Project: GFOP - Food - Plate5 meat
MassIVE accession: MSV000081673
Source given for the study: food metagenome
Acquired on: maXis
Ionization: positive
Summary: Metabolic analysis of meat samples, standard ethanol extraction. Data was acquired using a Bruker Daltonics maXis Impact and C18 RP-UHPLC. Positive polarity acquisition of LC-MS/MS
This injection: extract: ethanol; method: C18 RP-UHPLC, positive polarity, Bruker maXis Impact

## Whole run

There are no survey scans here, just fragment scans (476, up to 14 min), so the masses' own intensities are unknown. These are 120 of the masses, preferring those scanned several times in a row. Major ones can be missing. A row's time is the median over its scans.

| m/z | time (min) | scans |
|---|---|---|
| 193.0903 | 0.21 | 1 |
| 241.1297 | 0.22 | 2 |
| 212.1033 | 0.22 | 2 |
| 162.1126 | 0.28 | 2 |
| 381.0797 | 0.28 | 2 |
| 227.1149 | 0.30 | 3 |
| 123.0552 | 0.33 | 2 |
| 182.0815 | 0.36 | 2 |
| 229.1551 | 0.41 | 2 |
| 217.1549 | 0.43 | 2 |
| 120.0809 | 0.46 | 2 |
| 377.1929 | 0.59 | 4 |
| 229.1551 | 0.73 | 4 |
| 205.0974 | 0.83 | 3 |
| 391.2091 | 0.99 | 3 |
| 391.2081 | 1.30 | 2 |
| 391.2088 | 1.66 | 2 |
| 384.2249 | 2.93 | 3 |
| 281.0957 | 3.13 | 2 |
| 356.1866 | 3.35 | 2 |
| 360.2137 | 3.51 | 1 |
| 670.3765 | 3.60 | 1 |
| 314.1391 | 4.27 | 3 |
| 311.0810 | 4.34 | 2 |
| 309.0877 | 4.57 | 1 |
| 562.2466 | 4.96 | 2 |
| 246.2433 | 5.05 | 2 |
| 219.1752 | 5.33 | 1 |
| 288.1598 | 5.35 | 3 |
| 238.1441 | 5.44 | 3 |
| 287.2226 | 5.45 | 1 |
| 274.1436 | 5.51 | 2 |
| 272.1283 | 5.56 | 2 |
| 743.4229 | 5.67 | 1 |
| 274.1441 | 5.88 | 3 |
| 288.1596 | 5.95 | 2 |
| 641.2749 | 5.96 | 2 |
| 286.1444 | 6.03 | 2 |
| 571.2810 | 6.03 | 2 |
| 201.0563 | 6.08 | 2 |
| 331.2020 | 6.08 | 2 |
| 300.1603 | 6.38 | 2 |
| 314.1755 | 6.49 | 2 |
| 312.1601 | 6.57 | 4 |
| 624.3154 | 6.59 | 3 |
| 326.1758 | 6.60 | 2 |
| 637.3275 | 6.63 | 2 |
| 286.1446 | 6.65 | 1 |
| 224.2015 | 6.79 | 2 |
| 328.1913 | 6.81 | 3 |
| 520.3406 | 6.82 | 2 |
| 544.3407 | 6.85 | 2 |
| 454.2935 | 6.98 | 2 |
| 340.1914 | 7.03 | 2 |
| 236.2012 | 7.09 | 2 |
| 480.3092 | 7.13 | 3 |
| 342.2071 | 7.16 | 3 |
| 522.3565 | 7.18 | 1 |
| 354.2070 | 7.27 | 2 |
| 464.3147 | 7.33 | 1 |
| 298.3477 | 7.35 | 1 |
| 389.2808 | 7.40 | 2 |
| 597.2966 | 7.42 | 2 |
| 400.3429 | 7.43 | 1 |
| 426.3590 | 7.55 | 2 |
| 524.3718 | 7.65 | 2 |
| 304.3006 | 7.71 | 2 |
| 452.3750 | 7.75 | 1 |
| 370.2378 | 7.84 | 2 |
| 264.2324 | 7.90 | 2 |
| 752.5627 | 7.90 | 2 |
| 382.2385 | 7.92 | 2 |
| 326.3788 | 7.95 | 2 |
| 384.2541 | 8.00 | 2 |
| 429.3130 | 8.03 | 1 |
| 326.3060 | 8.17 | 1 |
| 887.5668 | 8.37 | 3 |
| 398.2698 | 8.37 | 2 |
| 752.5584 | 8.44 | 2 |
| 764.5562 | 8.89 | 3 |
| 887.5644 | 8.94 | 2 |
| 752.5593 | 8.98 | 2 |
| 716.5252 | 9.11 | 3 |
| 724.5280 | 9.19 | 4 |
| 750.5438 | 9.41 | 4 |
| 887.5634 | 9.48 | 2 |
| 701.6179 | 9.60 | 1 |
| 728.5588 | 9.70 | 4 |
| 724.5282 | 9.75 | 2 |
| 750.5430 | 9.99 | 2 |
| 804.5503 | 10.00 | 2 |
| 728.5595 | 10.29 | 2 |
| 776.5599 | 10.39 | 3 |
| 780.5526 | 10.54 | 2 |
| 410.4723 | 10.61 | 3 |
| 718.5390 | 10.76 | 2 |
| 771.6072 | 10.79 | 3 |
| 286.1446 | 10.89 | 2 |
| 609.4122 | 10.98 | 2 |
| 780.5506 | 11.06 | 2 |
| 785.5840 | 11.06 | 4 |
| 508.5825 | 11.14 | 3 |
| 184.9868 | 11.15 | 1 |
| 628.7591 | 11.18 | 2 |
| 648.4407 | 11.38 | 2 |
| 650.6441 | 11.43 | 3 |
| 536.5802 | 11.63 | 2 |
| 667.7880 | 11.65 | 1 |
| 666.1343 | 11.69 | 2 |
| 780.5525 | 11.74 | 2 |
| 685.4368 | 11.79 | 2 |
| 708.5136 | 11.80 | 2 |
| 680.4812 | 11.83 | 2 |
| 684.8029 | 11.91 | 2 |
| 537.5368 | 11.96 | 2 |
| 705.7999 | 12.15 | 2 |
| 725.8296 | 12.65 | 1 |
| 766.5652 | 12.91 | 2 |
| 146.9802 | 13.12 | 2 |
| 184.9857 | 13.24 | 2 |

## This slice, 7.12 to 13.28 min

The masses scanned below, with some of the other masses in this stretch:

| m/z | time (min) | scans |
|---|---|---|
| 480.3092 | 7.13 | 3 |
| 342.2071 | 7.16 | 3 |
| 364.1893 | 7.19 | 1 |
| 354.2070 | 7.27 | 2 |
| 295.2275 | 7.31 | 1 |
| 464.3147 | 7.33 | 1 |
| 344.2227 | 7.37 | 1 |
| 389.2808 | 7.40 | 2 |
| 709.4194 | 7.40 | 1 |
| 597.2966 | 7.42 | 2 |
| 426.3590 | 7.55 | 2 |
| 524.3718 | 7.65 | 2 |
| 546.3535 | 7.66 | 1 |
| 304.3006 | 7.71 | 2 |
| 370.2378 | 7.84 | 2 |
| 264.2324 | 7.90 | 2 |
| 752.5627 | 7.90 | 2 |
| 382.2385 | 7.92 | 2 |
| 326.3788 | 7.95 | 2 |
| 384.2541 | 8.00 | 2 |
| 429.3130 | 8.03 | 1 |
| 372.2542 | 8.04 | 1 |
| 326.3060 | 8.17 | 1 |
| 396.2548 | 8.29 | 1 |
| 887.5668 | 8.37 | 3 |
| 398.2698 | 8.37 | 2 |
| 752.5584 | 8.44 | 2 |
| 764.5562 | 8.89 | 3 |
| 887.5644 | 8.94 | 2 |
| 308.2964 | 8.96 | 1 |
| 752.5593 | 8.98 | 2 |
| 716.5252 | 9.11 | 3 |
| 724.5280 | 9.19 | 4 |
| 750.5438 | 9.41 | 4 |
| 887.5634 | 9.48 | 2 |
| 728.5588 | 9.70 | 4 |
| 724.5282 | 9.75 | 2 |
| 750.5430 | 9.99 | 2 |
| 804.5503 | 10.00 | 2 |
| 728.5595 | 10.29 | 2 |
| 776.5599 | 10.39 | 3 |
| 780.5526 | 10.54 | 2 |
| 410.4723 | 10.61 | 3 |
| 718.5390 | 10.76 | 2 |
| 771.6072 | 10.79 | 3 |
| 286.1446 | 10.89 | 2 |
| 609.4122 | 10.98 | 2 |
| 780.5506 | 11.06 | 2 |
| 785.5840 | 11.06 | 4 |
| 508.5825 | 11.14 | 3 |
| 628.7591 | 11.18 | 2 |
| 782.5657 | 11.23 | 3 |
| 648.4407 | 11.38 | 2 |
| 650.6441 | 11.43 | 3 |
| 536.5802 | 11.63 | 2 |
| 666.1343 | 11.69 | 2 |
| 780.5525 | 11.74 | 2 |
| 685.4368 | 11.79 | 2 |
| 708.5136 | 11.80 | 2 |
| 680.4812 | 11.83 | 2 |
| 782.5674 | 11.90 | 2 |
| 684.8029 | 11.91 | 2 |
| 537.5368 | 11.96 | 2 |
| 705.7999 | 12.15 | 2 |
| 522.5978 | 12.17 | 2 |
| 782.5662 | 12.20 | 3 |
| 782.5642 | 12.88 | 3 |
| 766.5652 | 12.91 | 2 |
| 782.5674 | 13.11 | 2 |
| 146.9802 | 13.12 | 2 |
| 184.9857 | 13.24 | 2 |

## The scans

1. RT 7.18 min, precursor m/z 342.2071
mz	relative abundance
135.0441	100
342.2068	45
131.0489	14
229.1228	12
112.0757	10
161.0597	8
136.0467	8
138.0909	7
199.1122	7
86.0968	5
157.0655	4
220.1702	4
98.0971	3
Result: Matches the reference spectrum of Pipernonaline. Formula C21H27NO3, ion [M+H]+, structure O=C(C=CCCCCC=Cc1ccc2c(c1)OCO2)N1CCCCC1.

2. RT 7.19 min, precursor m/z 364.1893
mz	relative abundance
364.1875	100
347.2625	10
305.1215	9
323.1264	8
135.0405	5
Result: Comes out with scan 1, and the two masses fit one molecule, C21H27NO3, as [M+H]+ there and [M+Na]+ here. So this ion is probably C21H27NNaO3+.

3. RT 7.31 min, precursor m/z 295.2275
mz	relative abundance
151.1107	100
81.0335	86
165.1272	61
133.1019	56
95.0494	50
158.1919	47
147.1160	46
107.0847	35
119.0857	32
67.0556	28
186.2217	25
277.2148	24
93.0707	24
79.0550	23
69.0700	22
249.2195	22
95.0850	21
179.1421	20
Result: Ion formula C18H31O3+; adduct and structure open. (p = 1.00)

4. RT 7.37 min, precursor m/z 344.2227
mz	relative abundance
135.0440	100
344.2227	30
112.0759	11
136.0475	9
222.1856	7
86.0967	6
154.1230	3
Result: Assigned ions: 222.1856 C14H24NO+, 135.0440 C8H7O2+, 112.0759 C6H10NO+. C21H29NO3, seen as [M+H]+. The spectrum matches Piperolein B, O=C(CCCCCCC=Cc1ccc2c(c1)OCO2)N1CCCCC1 (MSI level 2). A positional isomer or stereoisomer could give the same spectrum.

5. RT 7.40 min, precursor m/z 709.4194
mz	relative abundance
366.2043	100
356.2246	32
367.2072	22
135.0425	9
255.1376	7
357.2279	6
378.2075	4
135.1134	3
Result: Appears at about the same time as scan 4, and the two masses fit one molecule, C21H29NO3, as [M+H]+ there and [2M+Na]+ here. [2M+Na]+ of C21H29NO3, probably Piperolein B, O=C(CCCCCCC=Cc1ccc2c(c1)OCO2)N1CCCCC1. (p = 0.74) Likely class: Benzodioxoles. This ion alone may not settle the call.

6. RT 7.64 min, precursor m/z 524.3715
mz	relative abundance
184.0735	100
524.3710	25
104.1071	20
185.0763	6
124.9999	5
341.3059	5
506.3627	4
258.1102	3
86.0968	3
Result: Lipid: LPC 18:0 (C26H54NO7P, [M+H]+). The spectrum gives chain length, not branching or attachment site.

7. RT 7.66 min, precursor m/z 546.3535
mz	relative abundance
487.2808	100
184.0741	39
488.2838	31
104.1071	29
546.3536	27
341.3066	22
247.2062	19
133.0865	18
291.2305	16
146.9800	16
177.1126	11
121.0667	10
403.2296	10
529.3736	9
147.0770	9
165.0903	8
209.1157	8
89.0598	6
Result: Elutes with scan 6, and together they fit one molecule, C26H54NO7P, as [M+H]+ there and [M+Na]+ here. Probably LPC 18:0, C26H54NO7P, as [M+Na]+. This ion alone may not settle the call. (p = 0.84)

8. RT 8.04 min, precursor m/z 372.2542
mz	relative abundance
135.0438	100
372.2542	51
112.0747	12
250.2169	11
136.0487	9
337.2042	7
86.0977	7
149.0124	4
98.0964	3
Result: Formula candidates: C23H34NO3+, score 0.76. The first would be C23H33NO3 as [M+H]+.

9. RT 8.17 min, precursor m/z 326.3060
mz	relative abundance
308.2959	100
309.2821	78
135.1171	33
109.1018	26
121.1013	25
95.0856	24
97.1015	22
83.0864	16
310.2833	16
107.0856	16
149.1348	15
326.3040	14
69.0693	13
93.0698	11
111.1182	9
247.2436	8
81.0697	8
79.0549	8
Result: Mass differences fit H2O to 308.2959. A weak lead: NAE 18:1, C20H39NO2, [M+H]+. (p = 0.52)

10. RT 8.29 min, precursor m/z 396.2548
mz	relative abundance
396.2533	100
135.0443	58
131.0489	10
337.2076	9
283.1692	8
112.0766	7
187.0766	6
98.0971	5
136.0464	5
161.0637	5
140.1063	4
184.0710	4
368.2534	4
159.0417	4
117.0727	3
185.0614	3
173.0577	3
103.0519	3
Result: By mass alone: 98.0971 C6H12N+. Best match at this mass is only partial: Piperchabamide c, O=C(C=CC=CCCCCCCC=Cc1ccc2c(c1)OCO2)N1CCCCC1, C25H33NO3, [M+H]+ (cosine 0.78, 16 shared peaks).

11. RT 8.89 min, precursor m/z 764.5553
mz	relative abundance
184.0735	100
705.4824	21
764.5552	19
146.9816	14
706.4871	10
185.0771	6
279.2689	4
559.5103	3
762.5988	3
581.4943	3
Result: Mass differences fit C3H9N to 705.4824. Fragments: 705.4824 C39H71NaO7P+, 279.2689 C19H35O+, 146.9816 C2H5NaO4P+. Best ion formula, uncertain: C42H80NNaO7P+. (p = 0.64)

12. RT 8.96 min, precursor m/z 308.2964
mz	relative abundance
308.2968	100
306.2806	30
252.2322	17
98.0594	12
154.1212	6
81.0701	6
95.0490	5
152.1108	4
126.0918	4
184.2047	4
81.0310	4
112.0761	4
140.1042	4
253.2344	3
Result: Ion formula C20H38NO+; adduct and structure open.

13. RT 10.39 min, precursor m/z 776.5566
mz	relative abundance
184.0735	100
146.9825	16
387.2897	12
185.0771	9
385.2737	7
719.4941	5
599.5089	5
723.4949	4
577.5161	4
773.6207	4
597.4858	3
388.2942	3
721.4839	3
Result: Best ion formula, uncertain: C45H79NO7P+. (p = 0.63)

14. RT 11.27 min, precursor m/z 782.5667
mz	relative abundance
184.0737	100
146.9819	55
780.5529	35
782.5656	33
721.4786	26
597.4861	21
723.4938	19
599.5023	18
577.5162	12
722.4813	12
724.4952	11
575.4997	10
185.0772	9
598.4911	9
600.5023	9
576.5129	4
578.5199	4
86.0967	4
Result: Mass differences fit C3H9N to 723.4938. Best ion formula, uncertain: C42H82NNaO8P+. (p = 0.86)

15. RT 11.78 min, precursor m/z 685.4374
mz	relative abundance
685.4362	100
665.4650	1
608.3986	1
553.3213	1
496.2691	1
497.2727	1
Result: Best ion formula, uncertain: C42H63NaO4P+. This ion alone may not settle the call.

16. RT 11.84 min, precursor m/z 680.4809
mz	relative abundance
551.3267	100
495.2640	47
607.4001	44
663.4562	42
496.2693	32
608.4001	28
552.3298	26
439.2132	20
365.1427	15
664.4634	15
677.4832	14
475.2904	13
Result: Best ion formula, uncertain: C42H67NO4P+.

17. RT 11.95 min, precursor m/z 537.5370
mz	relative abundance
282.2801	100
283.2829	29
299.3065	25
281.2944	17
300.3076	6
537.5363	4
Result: Assigned product ions: 299.3065 C18H39N2O+, 282.2801 C18H36NO+, 281.2944 C18H37N2+. [M+H]+ of C34H68N2O2; a weak lead is N-[2-(hexadecanoylamino)ethyl]hexadecanamide, CCCCCCCCCCCCCCCC(=O)NCCNC(=O)CCCCCCCCCCCCCCC or something close to it. (p = 0.68)

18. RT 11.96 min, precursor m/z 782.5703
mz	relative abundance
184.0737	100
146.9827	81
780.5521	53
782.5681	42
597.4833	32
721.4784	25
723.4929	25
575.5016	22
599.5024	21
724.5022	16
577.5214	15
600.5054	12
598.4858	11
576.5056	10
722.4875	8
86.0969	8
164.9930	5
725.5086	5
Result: Best ion formula, uncertain: C42H82NNaO8P+. (p = 0.86)

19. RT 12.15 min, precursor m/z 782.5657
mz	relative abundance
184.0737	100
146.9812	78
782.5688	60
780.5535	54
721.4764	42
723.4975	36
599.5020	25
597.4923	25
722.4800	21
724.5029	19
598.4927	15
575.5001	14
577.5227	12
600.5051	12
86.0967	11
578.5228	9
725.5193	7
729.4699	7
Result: Best ion formula, uncertain: C42H82NNaO8P+. (p = 0.86)

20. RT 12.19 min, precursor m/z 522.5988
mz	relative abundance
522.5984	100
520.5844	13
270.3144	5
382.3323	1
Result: Ion formula C36H76N+; adduct and structure open.

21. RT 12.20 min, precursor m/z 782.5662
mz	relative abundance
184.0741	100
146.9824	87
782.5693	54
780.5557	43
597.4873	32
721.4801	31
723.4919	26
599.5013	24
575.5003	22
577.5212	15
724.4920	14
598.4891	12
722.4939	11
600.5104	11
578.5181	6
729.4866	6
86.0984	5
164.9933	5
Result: Mass differences fit C3H9N to 723.4919. Best ion formula, uncertain: C42H82NNaO8P+. (p = 0.86) Likely class: Glycerophospholipids.

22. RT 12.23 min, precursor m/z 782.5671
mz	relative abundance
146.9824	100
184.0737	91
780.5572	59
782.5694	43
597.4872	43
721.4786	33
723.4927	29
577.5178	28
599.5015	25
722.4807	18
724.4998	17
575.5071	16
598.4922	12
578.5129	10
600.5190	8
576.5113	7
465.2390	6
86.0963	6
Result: Mass differences fit C3H9N to 723.4927. Best ion formula, uncertain: C42H82NNaO8P+. (p = 0.86) Likely class: Glycerophospholipids.

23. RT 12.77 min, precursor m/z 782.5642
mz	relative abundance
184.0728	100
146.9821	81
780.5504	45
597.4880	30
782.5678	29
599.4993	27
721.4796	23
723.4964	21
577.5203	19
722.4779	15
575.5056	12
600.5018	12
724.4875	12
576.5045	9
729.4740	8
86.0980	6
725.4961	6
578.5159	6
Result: Best ion formula, uncertain: C42H82NNaO8P+. (p = 0.86)

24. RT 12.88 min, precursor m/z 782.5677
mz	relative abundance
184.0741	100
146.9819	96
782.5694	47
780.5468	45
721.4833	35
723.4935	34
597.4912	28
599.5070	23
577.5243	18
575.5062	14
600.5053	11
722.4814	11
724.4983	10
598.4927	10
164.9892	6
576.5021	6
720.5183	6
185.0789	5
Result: Mass differences fit C3H9N to 723.4935. Best ion formula, uncertain: C42H82NNaO8P+. (p = 0.86)

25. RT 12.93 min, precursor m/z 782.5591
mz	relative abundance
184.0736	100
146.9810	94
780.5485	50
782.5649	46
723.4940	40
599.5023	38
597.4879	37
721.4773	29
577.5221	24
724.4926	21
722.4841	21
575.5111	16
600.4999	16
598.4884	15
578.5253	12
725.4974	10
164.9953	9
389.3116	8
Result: Best ion formula, uncertain: C42H80NNaO8P+. The selected precursor is its M+2 isotope peak. (p = 0.53)

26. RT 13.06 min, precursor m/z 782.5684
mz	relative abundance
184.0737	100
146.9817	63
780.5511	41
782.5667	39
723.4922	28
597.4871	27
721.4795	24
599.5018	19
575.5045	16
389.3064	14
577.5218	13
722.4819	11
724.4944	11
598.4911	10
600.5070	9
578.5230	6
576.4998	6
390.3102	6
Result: Mass differences fit C3H9N to 723.4922. Assigned product ions: 723.4922 C39H73NaO8P+, 575.5045 C37H67O4+, 146.9817 C2H5NaO4P+. Best ion formula, uncertain: C42H82NNaO8P+. (p = 0.86)

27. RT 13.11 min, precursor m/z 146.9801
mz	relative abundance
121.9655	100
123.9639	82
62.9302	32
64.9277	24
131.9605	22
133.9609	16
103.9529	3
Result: Likely inorganic or metal-containing ion. (p = 0.80)

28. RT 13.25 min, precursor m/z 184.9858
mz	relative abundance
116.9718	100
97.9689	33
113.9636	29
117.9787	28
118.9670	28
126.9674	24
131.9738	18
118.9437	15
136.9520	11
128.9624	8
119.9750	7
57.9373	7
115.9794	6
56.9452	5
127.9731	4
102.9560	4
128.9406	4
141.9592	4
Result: Likely inorganic or metal-containing ion. (p = 0.80)

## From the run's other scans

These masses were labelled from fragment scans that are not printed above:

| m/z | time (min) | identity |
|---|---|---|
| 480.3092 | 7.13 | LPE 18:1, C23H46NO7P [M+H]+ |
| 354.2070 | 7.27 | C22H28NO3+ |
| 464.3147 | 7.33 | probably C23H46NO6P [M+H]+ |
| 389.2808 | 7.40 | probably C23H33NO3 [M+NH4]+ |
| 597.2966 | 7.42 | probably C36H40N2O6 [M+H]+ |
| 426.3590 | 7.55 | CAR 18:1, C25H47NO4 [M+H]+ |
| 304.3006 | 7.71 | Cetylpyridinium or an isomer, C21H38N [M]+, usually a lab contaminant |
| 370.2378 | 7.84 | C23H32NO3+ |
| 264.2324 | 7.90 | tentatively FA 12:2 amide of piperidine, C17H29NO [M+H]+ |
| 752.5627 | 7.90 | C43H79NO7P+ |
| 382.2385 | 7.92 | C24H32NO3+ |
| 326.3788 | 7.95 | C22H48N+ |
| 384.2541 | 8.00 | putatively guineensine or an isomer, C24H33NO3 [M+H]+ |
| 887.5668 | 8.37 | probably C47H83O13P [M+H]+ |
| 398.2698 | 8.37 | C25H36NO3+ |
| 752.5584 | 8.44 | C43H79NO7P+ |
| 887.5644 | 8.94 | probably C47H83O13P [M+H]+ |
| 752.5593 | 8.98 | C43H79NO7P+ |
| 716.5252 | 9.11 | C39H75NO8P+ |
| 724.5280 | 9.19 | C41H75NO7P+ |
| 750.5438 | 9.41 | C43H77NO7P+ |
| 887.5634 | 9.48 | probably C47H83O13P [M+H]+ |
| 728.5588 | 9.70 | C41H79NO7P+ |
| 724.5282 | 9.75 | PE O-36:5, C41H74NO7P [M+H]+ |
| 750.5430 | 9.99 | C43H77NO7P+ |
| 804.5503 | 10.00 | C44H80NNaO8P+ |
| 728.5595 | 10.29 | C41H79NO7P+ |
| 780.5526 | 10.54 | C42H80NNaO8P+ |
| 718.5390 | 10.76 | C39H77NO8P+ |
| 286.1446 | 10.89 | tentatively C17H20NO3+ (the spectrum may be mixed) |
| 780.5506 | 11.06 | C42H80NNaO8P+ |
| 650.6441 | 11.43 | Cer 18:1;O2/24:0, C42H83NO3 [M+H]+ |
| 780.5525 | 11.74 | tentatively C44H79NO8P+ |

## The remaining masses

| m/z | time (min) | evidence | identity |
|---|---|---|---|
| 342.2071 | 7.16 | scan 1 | putatively Pipernonaline, C21H27NO3 [M+H]+ |
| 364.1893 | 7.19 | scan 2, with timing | probably [M+Na]+ of the molecule that gives 342.2071 (putatively Pipernonaline) |
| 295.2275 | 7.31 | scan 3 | C18H31O3+ |
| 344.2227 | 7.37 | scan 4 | putatively Piperolein B, C21H29NO3 [M+H]+ |
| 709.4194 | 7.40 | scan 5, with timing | probably [2M+Na]+ of the molecule that gives 344.2227 (putatively Piperolein B) |
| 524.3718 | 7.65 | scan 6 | LPC 18:0, C26H54NO7P [M+H]+ |
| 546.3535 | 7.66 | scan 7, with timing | probably [M+Na]+ of the molecule that gives 524.3718 (LPC 18:0) |
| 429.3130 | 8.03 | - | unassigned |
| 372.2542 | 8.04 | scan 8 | unassigned |
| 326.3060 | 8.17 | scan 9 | tentatively NAE 18:1, C20H39NO2 [M+H]+ |
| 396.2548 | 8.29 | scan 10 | unassigned |
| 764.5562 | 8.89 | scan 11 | tentatively C42H80NNaO7P+ |
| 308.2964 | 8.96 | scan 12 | probably C20H38NO+ |
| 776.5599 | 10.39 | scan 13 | tentatively C45H79NO7P+ |
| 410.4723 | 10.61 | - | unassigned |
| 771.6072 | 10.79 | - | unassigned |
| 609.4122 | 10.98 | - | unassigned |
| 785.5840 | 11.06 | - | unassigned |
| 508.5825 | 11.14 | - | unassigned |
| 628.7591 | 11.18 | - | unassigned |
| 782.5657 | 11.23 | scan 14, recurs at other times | tentatively C42H82NNaO8P+ (perhaps background, or a peak's tail) |
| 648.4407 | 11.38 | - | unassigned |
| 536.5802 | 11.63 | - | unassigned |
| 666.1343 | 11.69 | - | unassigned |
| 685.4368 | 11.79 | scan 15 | tentatively C42H63NaO4P+ |
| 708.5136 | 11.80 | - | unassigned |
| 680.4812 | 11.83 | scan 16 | tentatively C42H67NO4P+ |
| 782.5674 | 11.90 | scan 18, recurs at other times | tentatively C42H82NNaO8P+ (perhaps background, or a peak's tail) |
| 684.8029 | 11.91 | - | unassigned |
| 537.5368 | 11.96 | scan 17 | tentatively N-[2-(hexadecanoylamino)ethyl]hexadecanamide or an isomer, C34H68N2O2 [M+H]+, usually a lab contaminant |
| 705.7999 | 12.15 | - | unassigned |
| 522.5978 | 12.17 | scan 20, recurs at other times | probably C36H76N+ (perhaps background, or a peak's tail) |
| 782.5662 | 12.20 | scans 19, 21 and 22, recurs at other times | tentatively C42H82NNaO8P+ (perhaps background, or a peak's tail) |
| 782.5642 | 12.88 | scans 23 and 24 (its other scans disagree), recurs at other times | tentatively C42H82NNaO8P+ (perhaps background, or a peak's tail) |
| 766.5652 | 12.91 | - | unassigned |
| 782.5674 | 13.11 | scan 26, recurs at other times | tentatively C42H82NNaO8P+ (perhaps background, or a peak's tail) |
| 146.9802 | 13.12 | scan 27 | probably an inorganic or metal-containing ion |
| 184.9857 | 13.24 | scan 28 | probably an inorganic or metal-containing ion |

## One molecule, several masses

- At 7.16 min, 2 masses probably come from one molecule, putatively Pipernonaline (C21H27NO3): 342.2071 [M+H]+ and 364.1893 [M+Na]+.
- At 7.37 min, 2 masses probably come from one molecule, putatively Piperolein B (C21H29NO3): 344.2227 [M+H]+ and 709.4194 [2M+Na]+.
- At 7.65 min, 2 masses probably come from one molecule, LPC 18:0 (C26H54NO7P): 524.3718 [M+H]+ and 546.3535 [M+Na]+.